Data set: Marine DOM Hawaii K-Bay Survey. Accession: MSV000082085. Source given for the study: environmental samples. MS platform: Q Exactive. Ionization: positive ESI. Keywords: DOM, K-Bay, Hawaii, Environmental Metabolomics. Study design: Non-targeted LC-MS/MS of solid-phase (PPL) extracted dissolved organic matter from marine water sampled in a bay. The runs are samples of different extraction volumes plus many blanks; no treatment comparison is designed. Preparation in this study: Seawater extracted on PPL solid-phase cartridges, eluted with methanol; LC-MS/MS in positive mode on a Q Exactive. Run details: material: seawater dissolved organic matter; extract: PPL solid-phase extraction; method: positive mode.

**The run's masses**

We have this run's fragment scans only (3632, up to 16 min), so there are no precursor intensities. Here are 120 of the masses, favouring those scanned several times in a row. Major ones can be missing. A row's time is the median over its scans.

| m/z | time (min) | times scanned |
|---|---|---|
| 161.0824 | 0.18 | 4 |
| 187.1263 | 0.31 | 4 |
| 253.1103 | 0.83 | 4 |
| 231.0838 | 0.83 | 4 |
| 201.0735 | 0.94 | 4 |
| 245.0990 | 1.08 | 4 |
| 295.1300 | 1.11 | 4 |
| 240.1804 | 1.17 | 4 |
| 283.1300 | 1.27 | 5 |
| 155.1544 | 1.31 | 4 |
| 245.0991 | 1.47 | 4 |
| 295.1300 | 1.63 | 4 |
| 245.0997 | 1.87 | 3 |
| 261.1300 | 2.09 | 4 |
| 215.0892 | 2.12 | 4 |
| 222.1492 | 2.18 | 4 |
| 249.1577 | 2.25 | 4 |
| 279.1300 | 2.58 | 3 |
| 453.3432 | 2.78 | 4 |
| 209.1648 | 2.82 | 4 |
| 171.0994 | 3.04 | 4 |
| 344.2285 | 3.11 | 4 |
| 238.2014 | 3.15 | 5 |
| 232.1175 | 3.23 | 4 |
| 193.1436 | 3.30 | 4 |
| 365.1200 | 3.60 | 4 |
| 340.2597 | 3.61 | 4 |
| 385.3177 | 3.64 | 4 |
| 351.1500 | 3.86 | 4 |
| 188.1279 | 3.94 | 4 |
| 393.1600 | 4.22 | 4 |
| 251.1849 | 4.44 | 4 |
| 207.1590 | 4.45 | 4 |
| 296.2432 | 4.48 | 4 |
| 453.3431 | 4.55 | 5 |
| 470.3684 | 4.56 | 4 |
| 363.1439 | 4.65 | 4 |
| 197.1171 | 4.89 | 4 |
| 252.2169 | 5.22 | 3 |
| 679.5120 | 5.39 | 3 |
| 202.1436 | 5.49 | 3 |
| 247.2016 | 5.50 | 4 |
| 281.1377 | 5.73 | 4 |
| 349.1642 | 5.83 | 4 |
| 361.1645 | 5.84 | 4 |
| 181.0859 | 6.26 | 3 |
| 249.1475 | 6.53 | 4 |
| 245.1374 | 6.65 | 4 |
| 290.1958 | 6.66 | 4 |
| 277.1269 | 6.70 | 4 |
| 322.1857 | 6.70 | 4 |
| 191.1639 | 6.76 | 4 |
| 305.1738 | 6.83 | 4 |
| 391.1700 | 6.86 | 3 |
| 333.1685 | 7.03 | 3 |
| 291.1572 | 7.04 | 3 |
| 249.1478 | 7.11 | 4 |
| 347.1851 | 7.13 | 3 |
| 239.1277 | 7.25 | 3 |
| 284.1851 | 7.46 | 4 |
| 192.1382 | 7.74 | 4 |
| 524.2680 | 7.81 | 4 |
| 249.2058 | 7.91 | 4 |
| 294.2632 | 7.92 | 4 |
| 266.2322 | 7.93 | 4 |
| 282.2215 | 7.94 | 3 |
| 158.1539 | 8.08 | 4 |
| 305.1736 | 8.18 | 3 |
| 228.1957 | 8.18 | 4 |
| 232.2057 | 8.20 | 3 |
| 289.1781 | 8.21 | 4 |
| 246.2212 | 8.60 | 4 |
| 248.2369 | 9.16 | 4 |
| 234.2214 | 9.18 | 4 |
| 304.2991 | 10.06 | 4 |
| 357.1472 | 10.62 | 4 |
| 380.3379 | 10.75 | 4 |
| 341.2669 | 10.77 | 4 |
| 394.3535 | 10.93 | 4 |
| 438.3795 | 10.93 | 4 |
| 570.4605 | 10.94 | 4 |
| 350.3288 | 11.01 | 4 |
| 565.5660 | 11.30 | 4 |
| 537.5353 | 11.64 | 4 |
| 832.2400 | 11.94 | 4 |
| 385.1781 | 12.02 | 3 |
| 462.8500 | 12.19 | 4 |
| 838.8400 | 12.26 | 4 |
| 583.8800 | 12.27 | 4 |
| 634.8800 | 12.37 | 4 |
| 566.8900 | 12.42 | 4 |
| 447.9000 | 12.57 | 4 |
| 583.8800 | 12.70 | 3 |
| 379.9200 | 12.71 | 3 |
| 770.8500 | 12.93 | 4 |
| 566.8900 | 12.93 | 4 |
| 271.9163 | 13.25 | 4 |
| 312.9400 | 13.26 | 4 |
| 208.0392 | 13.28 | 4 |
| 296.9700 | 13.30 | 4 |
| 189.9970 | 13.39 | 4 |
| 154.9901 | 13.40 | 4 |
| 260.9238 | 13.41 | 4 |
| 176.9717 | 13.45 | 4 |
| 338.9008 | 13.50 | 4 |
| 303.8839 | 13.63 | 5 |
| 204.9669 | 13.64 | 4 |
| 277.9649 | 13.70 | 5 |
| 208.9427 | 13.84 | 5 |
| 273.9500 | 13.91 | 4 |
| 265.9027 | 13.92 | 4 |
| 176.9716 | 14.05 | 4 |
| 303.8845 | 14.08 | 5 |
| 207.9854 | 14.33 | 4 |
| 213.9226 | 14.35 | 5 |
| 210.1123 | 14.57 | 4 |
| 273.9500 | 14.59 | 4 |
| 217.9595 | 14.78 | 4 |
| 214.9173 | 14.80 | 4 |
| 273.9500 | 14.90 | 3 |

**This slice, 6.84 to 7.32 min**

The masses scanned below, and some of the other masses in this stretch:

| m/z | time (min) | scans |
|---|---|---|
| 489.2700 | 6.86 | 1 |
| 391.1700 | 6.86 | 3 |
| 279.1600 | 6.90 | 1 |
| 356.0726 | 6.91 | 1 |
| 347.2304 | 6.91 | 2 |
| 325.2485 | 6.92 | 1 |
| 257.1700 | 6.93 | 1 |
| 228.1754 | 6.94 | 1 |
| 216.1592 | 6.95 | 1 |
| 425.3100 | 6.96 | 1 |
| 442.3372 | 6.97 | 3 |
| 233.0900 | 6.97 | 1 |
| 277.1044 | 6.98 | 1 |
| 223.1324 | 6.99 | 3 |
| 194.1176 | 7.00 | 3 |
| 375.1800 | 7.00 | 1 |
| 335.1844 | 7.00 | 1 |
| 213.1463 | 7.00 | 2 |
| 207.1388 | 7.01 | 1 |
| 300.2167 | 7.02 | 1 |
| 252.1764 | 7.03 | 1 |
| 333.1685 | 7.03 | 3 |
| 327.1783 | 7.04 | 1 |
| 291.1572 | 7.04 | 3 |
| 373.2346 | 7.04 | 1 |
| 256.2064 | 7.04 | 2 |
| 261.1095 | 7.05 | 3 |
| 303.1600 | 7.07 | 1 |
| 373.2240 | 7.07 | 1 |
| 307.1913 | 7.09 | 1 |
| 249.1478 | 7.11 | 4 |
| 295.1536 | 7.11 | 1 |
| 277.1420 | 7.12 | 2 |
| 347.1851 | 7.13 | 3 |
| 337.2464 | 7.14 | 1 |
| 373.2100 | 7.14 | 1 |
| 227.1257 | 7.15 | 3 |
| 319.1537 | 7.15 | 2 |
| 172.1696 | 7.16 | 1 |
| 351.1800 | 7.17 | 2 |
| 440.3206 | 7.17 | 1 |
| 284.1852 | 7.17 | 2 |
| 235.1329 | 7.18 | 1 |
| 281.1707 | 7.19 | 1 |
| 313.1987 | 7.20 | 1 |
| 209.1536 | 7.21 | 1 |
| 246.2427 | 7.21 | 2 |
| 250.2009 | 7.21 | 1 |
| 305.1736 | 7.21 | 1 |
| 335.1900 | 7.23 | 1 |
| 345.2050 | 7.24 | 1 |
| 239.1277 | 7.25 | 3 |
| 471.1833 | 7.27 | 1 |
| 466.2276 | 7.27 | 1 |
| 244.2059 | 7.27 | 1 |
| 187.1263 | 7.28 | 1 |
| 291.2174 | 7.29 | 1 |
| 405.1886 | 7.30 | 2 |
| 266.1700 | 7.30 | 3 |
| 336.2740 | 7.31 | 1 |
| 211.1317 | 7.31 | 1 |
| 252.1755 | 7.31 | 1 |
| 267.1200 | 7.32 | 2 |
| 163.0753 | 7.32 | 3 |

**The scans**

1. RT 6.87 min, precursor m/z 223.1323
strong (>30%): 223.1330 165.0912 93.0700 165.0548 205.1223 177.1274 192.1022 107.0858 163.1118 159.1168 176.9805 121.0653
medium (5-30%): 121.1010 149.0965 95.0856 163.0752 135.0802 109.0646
Ion formula C13H19O3+; adduct and structure open. (p = 1.00).
Peaks: 223.1330: precursor; 205.1223: C13H17O2+ (H2O lost); 177.1274: C12H17O+ (CH2O2 lost); 165.0912: C10H13O2+ (C3H6O lost); 165.0548: C9H9O3+ (C4H10 lost); 163.1118: C11H15O+ (C2H4O2 lost); 163.0752: C10H11O2+ (C3H8O lost); 159.1168: C12H15+ (CH2O2 + H2O lost); 149.0965: C10H13O+ (C3H6O2 lost); 135.0802: C9H11O+ (C4H8O2 lost); 121.1010: C9H13+ (C4H6O3 lost); 121.0653: C8H9O+ (C5H10O2 lost); 109.0646: C7H9O+ (C6H10O2 lost); 107.0858: C8H11+ (C5H8O3 lost); 95.0856: C7H11+ (C6H8O3 lost); 93.0700: C7H9+ (C6H10O3 lost)

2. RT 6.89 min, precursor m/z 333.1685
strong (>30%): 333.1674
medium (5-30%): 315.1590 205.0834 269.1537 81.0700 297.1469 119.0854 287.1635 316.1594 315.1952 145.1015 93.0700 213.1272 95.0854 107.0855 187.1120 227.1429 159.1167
Likely formula C19H24O5 ([M+H]+, ion C19H25O5+). (p = 0.79).
Peaks: 333.1674: precursor; 315.1590: C19H23O4+ (H2O lost); 297.1469: C19H21O3+ (2 H2O lost); 287.1635: C18H23O3+ (CH2O2 lost); 269.1537: C18H21O2+ (CH2O2 + H2O lost); 227.1429: C16H19O+ (C3H6O4 lost); 213.1272: C15H17O+ (C4H8O4 lost); 187.1120: C13H15O+ (C6H10O4 lost); 159.1167: C12H15+ (C7H10O5 lost); 145.1015: C11H13+ (C8H12O5 lost); 119.0854: C9H11+; 107.0855: C8H11+; 95.0854: C7H11+; 93.0700: C7H9+; 81.0700: C6H9+

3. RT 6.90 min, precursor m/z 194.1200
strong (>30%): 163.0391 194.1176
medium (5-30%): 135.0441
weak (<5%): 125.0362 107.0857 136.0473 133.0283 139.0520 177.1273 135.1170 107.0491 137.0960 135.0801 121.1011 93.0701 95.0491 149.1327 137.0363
Ion formula probably C11H16NO2+. Some main peaks are unassigned, so the spectrum may be mixed.

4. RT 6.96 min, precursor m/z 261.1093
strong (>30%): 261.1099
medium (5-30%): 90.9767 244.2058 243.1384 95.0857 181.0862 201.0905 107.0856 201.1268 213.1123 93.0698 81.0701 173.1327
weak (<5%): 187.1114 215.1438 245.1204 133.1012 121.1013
Likely formula C13H18O4 ([M+Na]+, ion C13H18NaO4+). A better scan would help confirm this. (p = 0.72).
Peaks: 261.1099: precursor; 213.1123: C11H17O4+ (C2HNa lost); 201.0905: C13H13O2+; 187.1114: C13H15O+; 181.0862: C10H13O3+ (C3H5NaO lost); 133.1012: C10H13+ (C3H5NaO4 lost); 121.1013: C9H13+ (C4H5NaO4 lost); 107.0856: C8H11+ (C5H7NaO4 lost); 95.0857: C7H11+ (C6H7NaO4 lost); 93.0698: C7H9+ (C6H9NaO4 lost); 81.0701: C6H9+ (C7H9NaO4 lost)

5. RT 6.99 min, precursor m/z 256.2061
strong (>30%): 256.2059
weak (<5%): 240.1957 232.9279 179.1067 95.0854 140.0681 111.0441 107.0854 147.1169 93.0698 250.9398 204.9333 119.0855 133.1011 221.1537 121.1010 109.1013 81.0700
By mass alone: 147.1169 C11H15+, 133.1011 C10H13+, 121.1010 C9H13+, 119.0855 C9H11+, 109.1013 C8H13+, 107.0854 C8H11+, 95.0854 C7H11+, 93.0698 C7H9+, 81.0700 C6H9+. No formula scored well. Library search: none.

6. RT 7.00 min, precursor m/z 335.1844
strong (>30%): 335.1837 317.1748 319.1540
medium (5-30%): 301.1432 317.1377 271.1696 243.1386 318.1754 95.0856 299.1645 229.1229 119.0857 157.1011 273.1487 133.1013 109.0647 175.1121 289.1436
Ion formula C19H27O5+; adduct and structure open. (p = 1.00).
Peaks: 335.1837: precursor; 319.1540: C18H23O5+ (CH4 lost); 317.1748: C19H25O4+ (H2O lost); 301.1432: C18H21O4+; 299.1645: C19H23O3+ (2 H2O lost); 289.1436: C17H21O4+ (C2H6O lost); 273.1487: C17H21O3+ (C2H6O2 lost); 271.1696: C18H23O2+ (CH2O2 + H2O lost); 243.1386: C16H19O2+ (C3H8O3 lost); 229.1229: C15H17O2+ (C4H10O3 lost); 175.1121: C12H15O+ (C7H12O4 lost); 157.1011: C12H13+ (C7H14O5 lost); 133.1013: C10H13+; 119.0857: C9H11+; 109.0647: C7H9O+; 95.0856: C7H11+

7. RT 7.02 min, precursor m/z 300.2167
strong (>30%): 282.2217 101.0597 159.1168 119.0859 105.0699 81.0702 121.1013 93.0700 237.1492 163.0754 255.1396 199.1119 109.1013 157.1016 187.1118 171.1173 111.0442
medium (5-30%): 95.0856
By mass alone: 121.1013 C9H13+, 109.1013 C8H13+, 95.0856 C7H11+, 93.0700 C7H9+, 81.0702 C6H9+. No formula scored well. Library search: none.

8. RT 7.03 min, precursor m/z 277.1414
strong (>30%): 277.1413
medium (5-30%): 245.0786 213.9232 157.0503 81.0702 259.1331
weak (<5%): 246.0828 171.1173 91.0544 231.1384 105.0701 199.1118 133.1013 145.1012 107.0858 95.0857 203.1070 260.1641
Ion formula probably C16H21O4+. A better scan would help confirm this. (p = 0.74).
Peaks: 277.1413: precursor; 259.1331: C16H19O3+ (H2O lost); 231.1384: C15H19O2+ (CH2O2 lost); 203.1070: C13H15O2+ (C3H6O2 lost); 199.1118: C14H15O+ (C2H6O3 lost); 171.1173: C13H15+ (C3H6O4 lost); 157.0503: C7H9O4+ (C9H12 lost); 145.1012: C11H13+ (C5H8O4 lost); 133.1013: C10H13+ (C6H8O4 lost); 107.0858: C8H11+ (C8H10O4 lost); 105.0701: C8H9+ (C8H12O4 lost); 95.0857: C7H11+ (C9H10O4 lost); 91.0544: C7H7+ (C9H14O4 lost); 81.0702: C6H9+ (C10H12O4 lost)

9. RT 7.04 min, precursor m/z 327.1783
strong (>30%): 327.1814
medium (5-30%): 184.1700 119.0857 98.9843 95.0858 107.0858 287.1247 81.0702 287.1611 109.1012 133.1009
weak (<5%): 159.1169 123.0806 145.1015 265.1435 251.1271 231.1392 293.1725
Ion formula probably C17H27O6+. This ion alone may not settle the call. (p = 0.80).
Peaks: 327.1814: precursor; 265.1435: C15H21O4+ (C2H6O2 lost); 251.1271: C14H19O4+ (C3H8O2 lost); 231.1392: C15H19O2+; 159.1169: C12H15+ (C5H12O6 lost); 145.1015: C11H13+ (C6H14O6 lost); 133.1009: C10H13+ (C7H14O6 lost); 123.0806: C8H11O+; 119.0857: C9H11+; 109.1012: C8H13+; 107.0858: C8H11+; 95.0858: C7H11+; 81.0702: C6H9+

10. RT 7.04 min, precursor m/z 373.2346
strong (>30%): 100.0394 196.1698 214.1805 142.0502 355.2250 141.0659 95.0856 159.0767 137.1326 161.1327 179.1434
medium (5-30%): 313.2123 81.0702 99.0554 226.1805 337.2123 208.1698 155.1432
Likely formula C18H32N2O6 ([M+H]+, ion C18H33N2O6+). (p = 0.72).
Peaks: 355.2250: C18H31N2O5+ (H2O lost); 337.2123: C18H29N2O4+ (2 H2O lost); 313.2123: C16H29N2O4+ (C2H4O2 lost); 226.1805: C13H24NO2+ (C5H9NO4 lost); 214.1805: C12H24NO2+ (C6H9NO4 lost); 208.1698: C13H22NO+ (C5H11NO5 lost); 196.1698: C12H22NO+ (C6H11NO5 lost); 179.1434: C12H19O+ (C6H14N2O5 lost); 161.1327: C12H17+; 159.0767: C6H11N2O3+; 155.1432: C10H19O+; 142.0502: C6H8NO3+; 141.0659: C6H9N2O2+; 137.1326: C10H17+; 100.0394: C4H6NO2+; 99.0554: C4H7N2O+; 95.0856: C7H11+; 81.0702: C6H9+

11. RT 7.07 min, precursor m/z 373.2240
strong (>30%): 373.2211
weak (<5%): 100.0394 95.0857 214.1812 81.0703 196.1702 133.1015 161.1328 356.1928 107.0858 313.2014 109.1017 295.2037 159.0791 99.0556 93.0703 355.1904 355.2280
Losses from the precursor: C2H4O2 to 313.2014. By mass alone: 161.1328 C12H17+, 133.1015 C10H13+, 109.1017 C8H13+, 107.0858 C8H11+, 100.0394 C4H6NO2+, 99.0556 C4H7N2O+, 95.0857 C7H11+, 93.0703 C7H9+, 81.0703 C6H9+. No formula scored well. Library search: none.

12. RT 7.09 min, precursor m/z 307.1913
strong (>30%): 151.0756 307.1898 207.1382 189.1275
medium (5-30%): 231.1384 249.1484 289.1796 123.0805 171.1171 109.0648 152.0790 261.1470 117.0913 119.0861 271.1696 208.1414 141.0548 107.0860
Ion formula C18H27O4+; adduct and structure open. (p = 1.00).
Peaks: 307.1898: precursor; 289.1796: C18H25O3+ (H2O lost); 271.1696: C18H23O2+ (2 H2O lost); 261.1470: C16H21O3+ (C2H6O lost); 249.1484: C15H21O3+ (C3H6O lost); 231.1384: C15H19O2+ (C3H8O2 lost); 207.1382: C13H19O2+ (C5H8O2 lost); 189.1275: C13H17O+ (C5H10O3 lost); 171.1171: C13H15+ (C5H12O4 lost); 151.0756: C9H11O2+ (C9H16O2 lost); 141.0548: C7H9O3+ (C11H18O lost); 123.0805: C8H11O+ (C10H16O3 lost); 119.0861: C9H11+ (C9H16O4 lost); 117.0913: C6H13O2+ (C12H14O2 lost); 109.0648: C7H9O+ (C11H18O3 lost); 107.0860: C8H11+

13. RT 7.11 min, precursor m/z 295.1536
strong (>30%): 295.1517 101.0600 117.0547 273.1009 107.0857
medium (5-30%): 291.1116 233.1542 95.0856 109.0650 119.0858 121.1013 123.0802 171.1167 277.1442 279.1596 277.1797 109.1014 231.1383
Likely formula C16H22O5 ([M+H]+, ion C16H23O5+). (p = 0.84).
Peaks: 295.1517: precursor; 277.1442: C16H21O4+ (H2O lost); 233.1542: C15H21O2+ (CH2O3 lost); 231.1383: C15H19O2+ (CH2O2 + H2O lost); 171.1167: C13H15+ (C3H8O5 lost); 123.0802: C8H11O+ (C8H12O4 lost); 121.1013: C9H13+ (C7H10O5 lost); 119.0858: C9H11+ (C7H12O5 lost); 117.0547: C5H9O3+ (C11H14O2 lost); 109.1014: C8H13+ (C8H10O5 lost); 109.0650: C7H9O+ (C9H14O4 lost); 107.0857: C8H11+ (C8H12O5 lost); 101.0600: C5H9O2+ (C11H14O3 lost); 95.0856: C7H11+

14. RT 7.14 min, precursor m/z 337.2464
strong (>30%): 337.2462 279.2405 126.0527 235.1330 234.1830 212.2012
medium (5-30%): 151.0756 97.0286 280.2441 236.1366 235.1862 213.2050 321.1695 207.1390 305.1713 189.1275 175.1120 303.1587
Ion formula C17H34N2NaO3+; adduct and structure open. This ion alone may not settle the call. (p = 0.93).
Peaks: 337.2462: precursor; 279.2405: C15H32N2NaO+ (C2H2O2 lost); 234.1830: C13H25NNaO+ (C4H9NO2 lost); 212.2012: C13H26NO+ (C4H8NNaO2 lost); 175.1120: C12H15O+; 151.0756: C9H11O2+; 126.0527: C4H9NNaO2+; 97.0286: C5H5O2+

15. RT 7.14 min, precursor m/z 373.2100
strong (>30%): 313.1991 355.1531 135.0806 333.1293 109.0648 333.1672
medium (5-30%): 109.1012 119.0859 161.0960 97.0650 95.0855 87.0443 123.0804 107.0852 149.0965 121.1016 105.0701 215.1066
By mass alone: 121.1016 C9H13+, 119.0859 C9H11+, 109.1012 C8H13+, 107.0852 C8H11+, 105.0701 C8H9+, 95.0855 C7H11+, 87.0443 C4H7O2+. No formula scored well. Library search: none.

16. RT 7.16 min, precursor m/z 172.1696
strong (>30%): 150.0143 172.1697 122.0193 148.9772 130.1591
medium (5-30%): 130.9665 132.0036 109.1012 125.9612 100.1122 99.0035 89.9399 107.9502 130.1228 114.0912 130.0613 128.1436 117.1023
Ion formula probably C10H22NO+. Some main peaks are unassigned, so the spectrum may be mixed.

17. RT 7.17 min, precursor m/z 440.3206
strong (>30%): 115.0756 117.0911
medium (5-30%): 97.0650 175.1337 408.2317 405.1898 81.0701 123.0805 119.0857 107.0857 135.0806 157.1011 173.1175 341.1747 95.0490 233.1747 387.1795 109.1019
Likely formula C21H42O8 ([M+NH4]+, ion C21H46NO8+). (p = 0.92).
Peaks: 233.1747: C12H25O4+; 175.1337: C9H19O3+; 173.1175: C9H17O3+; 157.1011: C12H13+; 135.0806: C9H11O+; 123.0805: C8H11O+; 119.0857: C9H11+; 117.0911: C6H13O2+; 115.0756: C6H11O2+; 109.1019: C8H13+; 107.0857: C8H11+; 97.0650: C6H9O+; 95.0490: C6H7O+; 81.0701: C6H9+

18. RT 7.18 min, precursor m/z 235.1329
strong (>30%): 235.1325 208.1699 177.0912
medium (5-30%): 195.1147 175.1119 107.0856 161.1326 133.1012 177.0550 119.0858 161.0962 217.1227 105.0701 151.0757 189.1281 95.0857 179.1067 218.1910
Ion formula probably C14H19O3+. (p = 0.72).
Peaks: 235.1325: precursor; 217.1227: C14H17O2+ (H2O lost); 189.1281: C13H17O+ (CH2O2 lost); 179.1067: C11H15O2+ (C3H4O lost); 177.0912: C11H13O2+ (C3H6O lost); 177.0550: C10H9O3+ (C4H10 lost); 175.1119: C12H15O+ (C2H4O2 lost); 161.1326: C12H17+ (C2H2O3 lost); 161.0962: C11H13O+ (C3H6O2 lost); 151.0757: C9H11O2+ (C5H8O lost); 133.1012: C10H13+ (C4H6O3 lost); 119.0858: C9H11+ (C5H8O3 lost); 107.0856: C8H11+ (C6H8O3 lost); 105.0701: C8H9+ (C6H10O3 lost); 95.0857: C7H11+ (C7H8O3 lost)

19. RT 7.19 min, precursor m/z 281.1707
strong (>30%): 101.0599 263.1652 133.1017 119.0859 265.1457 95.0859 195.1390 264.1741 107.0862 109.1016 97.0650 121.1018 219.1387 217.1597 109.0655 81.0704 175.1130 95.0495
By mass alone: 133.1017 C10H13+, 121.1018 C9H13+, 109.1016 C8H13+, 109.0655 C7H9O+, 107.0862 C8H11+, 95.0859 C7H11+, 81.0704 C6H9+. No formula scored well. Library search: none.

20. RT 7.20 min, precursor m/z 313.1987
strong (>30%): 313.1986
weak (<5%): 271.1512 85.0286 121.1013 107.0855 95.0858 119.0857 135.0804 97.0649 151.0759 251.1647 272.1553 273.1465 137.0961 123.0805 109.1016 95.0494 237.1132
Losses from the precursor: C3H6 to 271.1512. By mass alone: 121.1013 C9H13+, 119.0857 C9H11+, 109.1016 C8H13+, 107.0855 C8H11+, 95.0858 C7H11+, 85.0286 C4H5O2+. No formula scored well. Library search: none.

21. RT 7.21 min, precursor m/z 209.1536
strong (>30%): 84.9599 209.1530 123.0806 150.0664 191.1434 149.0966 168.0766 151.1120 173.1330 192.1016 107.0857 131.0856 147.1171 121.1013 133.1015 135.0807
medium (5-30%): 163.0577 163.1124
Likely formula C13H20O2 ([M+H]+, ion C13H21O2+). (p = 1.00).
Candidates for C13H20O2 [M+H]+, with the chance of each: CC(=O)C=CC12OC1(C)CCCC2(C)C: 0.16; CC1=CC(=O)CC(C)(C)C1C=CC(C)O: 0.05; other: 0.79
Peaks: 209.1530: precursor; 191.1434: C13H19O+ (H2O lost); 173.1330: C13H17+ (2 H2O lost); 163.1124: C11H15O+ (C2H6O lost); 151.1120: C10H15O+ (C3H6O lost); 149.0966: C10H13O+ (C3H8O lost); 147.1171: C11H15+ (C2H6O2 lost); 135.0807: C9H11O+ (C4H10O lost); 133.1015: C10H13+ (C3H8O2 lost); 131.0856: C10H11+; 123.0806: C8H11O+ (C5H10O lost); 121.1013: C9H13+ (C4H8O2 lost); 107.0857: C8H11+ (C5H10O2 lost)

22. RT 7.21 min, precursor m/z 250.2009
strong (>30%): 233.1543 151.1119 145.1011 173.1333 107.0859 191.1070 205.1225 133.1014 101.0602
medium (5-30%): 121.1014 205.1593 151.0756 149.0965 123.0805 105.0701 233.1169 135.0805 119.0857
No formula scored well. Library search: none.

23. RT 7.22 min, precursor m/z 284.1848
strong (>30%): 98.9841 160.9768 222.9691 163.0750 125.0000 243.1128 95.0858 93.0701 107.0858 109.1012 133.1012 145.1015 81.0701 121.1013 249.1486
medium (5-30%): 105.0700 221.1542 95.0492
Ion formula probably C15H26NO4+. (p = 0.52).
Peaks: 249.1486: C15H21O3+ (H2O + NH3 lost); 221.1542: C14H21O2+ (CH5NO2 lost); 145.1015: C11H13+; 133.1012: C10H13+ (C5H13NO4 lost); 121.1013: C9H13+ (C6H13NO4 lost); 109.1012: C8H13+ (C7H13NO4 lost); 107.0858: C8H11+ (C7H15NO4 lost); 105.0700: C8H9+ (C7H17NO4 lost); 95.0858: C7H11+ (C8H15NO4 lost); 95.0492: C6H7O+ (C9H19NO3 lost); 93.0701: C7H9+ (C8H17NO4 lost); 81.0701: C6H9+

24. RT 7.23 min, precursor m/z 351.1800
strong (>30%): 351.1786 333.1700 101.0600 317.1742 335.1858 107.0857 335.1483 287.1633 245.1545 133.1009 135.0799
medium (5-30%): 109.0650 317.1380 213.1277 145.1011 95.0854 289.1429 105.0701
Likely formula C19H26O6 ([M+H]+, ion C19H27O6+). (p = 0.85).
Peaks: 351.1786: precursor; 335.1483: C18H23O6+ (CH4 lost); 333.1700: C19H25O5+ (H2O lost); 317.1380: C18H21O5+; 289.1429: C17H21O4+ (C2H6O2 lost); 287.1633: C18H23O3+ (CH2O2 + H2O lost); 245.1545: C16H21O2+ (C3H6O4 lost); 213.1277: C15H17O+ (C4H10O5 lost); 145.1011: C11H13+; 135.0799: C9H11O+; 133.1009: C10H13+; 109.0650: C7H9O+; 107.0857: C8H11+; 105.0701: C8H9+; 101.0600: C5H9O2+; 95.0854: C7H11+

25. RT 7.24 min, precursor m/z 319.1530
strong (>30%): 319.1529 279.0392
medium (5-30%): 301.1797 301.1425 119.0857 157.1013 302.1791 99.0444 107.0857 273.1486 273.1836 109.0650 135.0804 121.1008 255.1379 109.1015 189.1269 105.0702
Ion formula probably C18H23O5+. (p = 0.78).
Candidates for C18H22O5 [M+H]+, with the chance of each: CC1CC(=O)C2CC(=O)C3CC4OC(=O)C(C)C4C3C2(C)C1=O: 0.08; 3-hydroxy-5,17-dioxo-4,5-secoestra-2,10-diene-3-oic acid, CC12CCC3C(=CC=C(O)C(=O)O)C(=O)CCC3C1CCC2=O: 0.06; other: 0.86
Peaks: 319.1529: precursor; 301.1425: C18H21O4+ (H2O lost); 273.1486: C17H21O3+ (CH2O2 lost); 255.1379: C17H19O2+ (CH2O2 + H2O lost); 189.1269: C13H17O+ (C5H6O4 lost); 157.1013: C12H13+ (C6H10O5 lost); 135.0804: C9H11O+ (C9H12O4 lost); 121.1008: C9H13+ (C9H10O5 lost); 119.0857: C9H11+; 109.1015: C8H13+; 109.0650: C7H9O+; 107.0857: C8H11+; 105.0702: C8H9+; 99.0444: C5H7O2+

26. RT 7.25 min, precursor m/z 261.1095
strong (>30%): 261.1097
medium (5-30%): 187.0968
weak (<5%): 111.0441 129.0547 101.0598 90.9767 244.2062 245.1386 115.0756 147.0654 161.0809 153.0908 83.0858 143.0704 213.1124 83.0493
Ion formula probably C13H18NaO4+. (p = 0.53).
Peaks: 261.1097: precursor; 213.1124: C11H17O4+ (C2HNa lost); 187.0968: C9H15O4+ (C4H3Na lost); 161.0809: C7H13O4+ (C6H5Na lost); 153.0908: C9H13O2+ (C4H5NaO2 lost); 147.0654: C6H11O4+ (C7H7Na lost); 143.0704: C7H11O3+ (C6H7NaO lost); 129.0547: C6H9O3+ (C7H9NaO lost); 115.0756: C6H11O2+ (C7H7NaO2 lost); 111.0441: C6H7O2+ (C7H11NaO2 lost); 101.0598: C5H9O2+ (C8H9NaO2 lost); 83.0858: C6H11+ (C7H7NaO4 lost); 83.0493: C5H7O+ (C8H11NaO3 lost)

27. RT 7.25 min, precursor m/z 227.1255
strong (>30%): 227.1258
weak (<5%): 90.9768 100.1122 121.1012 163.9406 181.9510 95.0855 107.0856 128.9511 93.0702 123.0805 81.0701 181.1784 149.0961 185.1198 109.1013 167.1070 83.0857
Ion formula probably C10H20NaO4+. The call may need more than this one scan.

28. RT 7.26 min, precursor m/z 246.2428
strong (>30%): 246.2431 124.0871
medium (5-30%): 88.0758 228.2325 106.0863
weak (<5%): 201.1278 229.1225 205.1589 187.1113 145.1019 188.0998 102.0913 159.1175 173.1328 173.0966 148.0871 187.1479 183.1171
Ion formula C14H32NO2+; adduct and structure open. A better scan would help confirm this.

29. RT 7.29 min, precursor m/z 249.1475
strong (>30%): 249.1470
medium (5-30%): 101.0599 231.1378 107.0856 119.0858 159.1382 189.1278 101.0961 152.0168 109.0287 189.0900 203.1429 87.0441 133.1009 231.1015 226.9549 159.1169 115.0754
Ion formula C15H21O3+; adduct and structure open. (p = 1.00).
Peaks: 249.1470: precursor; 231.1378: C15H19O2+ (H2O lost); 203.1429: C14H19O+ (CH2O2 lost); 189.1278: C13H17O+ (C2H4O2 lost); 189.0900: C12H13O2+ (C3H8O lost); 159.1169: C12H15+ (C3H6O3 lost); 133.1009: C10H13+ (C5H8O3 lost); 119.0858: C9H11+ (C6H10O3 lost); 115.0754: C6H11O2+ (C9H10O lost); 109.0287: C6H5O2+ (C9H16O lost); 107.0856: C8H11+ (C7H10O3 lost); 101.0961: C6H13O+ (C9H8O2 lost); 101.0599: C5H9O2+ (C10H12O lost); 87.0441: C4H7O2+ (C11H14O lost)

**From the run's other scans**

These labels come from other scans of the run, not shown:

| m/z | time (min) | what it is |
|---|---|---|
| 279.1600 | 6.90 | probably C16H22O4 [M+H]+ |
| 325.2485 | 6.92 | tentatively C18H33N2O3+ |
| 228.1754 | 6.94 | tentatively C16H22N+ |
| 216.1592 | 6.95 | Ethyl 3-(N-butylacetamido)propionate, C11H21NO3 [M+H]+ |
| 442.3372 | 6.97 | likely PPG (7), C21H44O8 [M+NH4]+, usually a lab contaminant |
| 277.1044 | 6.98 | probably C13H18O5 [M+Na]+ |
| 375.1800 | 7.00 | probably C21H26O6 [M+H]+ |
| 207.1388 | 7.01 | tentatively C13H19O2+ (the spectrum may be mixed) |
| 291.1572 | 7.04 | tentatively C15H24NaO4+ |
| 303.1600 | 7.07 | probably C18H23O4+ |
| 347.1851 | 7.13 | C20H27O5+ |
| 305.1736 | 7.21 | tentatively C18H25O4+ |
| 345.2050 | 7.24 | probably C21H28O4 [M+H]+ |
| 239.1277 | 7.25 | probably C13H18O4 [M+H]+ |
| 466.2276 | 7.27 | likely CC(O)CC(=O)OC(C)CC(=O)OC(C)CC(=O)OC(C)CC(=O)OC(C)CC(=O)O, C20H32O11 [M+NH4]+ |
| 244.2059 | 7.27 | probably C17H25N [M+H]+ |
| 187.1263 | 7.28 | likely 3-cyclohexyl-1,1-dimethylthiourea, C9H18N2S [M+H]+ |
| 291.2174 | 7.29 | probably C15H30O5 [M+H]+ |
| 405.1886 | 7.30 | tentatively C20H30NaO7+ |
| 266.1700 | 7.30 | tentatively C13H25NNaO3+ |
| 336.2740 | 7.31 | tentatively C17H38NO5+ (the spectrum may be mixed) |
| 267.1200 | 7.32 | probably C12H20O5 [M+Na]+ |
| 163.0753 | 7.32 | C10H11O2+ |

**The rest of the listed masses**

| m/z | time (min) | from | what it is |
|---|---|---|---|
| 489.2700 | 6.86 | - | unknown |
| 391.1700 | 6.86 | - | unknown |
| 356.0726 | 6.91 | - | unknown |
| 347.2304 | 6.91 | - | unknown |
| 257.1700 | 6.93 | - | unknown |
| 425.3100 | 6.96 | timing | probably [M+H]+ of the molecule that gives 442.3372 (likely PPG (7)), usually a lab contaminant |
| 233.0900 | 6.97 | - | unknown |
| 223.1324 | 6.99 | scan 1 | C13H19O3+ |
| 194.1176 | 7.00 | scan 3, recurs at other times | tentatively C11H16NO2+ (the spectrum may be mixed) (perhaps background, or a peak's tail) |
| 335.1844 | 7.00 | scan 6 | C19H27O5+ |
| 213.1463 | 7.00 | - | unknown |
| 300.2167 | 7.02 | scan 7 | unknown |
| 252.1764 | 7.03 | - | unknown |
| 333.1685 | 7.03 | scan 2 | probably C19H24O5 [M+H]+ |
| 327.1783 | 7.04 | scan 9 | tentatively C17H27O6+ |
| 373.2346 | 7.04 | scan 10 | probably C18H32N2O6 [M+H]+ |
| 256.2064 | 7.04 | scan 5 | unknown |
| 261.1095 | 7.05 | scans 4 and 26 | probably C13H18O4 [M+Na]+ |
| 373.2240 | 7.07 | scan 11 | unknown |
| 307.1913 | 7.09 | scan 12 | C18H27O4+ |
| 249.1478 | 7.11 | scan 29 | C15H21O3+ |
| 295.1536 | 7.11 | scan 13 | probably C16H22O5 [M+H]+ |
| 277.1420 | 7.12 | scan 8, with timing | probably [M+H-H2O]+ of the molecule that gives 295.1536 (C16H22O5) |
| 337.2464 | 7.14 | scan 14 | probably C17H34N2NaO3+ |
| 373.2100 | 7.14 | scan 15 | unknown |
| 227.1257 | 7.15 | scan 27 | tentatively C10H20NaO4+ |
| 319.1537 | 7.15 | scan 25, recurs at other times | tentatively C18H23O5+ (perhaps background, or a peak's tail) |
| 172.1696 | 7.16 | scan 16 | tentatively C10H22NO+ (the spectrum may be mixed) |
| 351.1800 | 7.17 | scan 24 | probably C19H26O6 [M+H]+ |
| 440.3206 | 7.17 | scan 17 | probably C21H42O8 [M+NH4]+ |
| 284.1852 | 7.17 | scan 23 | tentatively C15H26NO4+ |
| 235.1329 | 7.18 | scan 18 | tentatively C14H19O3+ |
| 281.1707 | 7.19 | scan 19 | unknown |
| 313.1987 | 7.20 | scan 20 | unknown |
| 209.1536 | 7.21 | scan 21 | probably C13H20O2 [M+H]+ |
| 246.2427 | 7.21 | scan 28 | probably C14H32NO2+ |
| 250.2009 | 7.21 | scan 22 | unknown |
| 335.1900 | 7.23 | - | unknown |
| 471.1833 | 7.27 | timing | probably [M+Na]+ of the molecule that gives 466.2276 (C20H32O11) |
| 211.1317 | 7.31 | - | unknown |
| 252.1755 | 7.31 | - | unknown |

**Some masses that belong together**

- At 6.97 min, 2 masses probably come from one molecule, likely PPG (7) (C21H44O8), usually a lab contaminant: 442.3372 [M+NH4]+ and 425.3100 [M+H]+.
- At 7.11 min, 2 masses probably come from one molecule, C16H22O5: 295.1536 [M+H]+ and 277.1420 [M+H-H2O]+.
- At 7.27 min, 2 masses probably come from one molecule, likely CC(O)CC(=O)OC(C)CC(=O)OC(C)CC(=O)OC(C)CC(=O)OC(C)CC(=O)O (C20H32O11): 466.2276 [M+NH4]+ and 471.1833 [M+Na]+.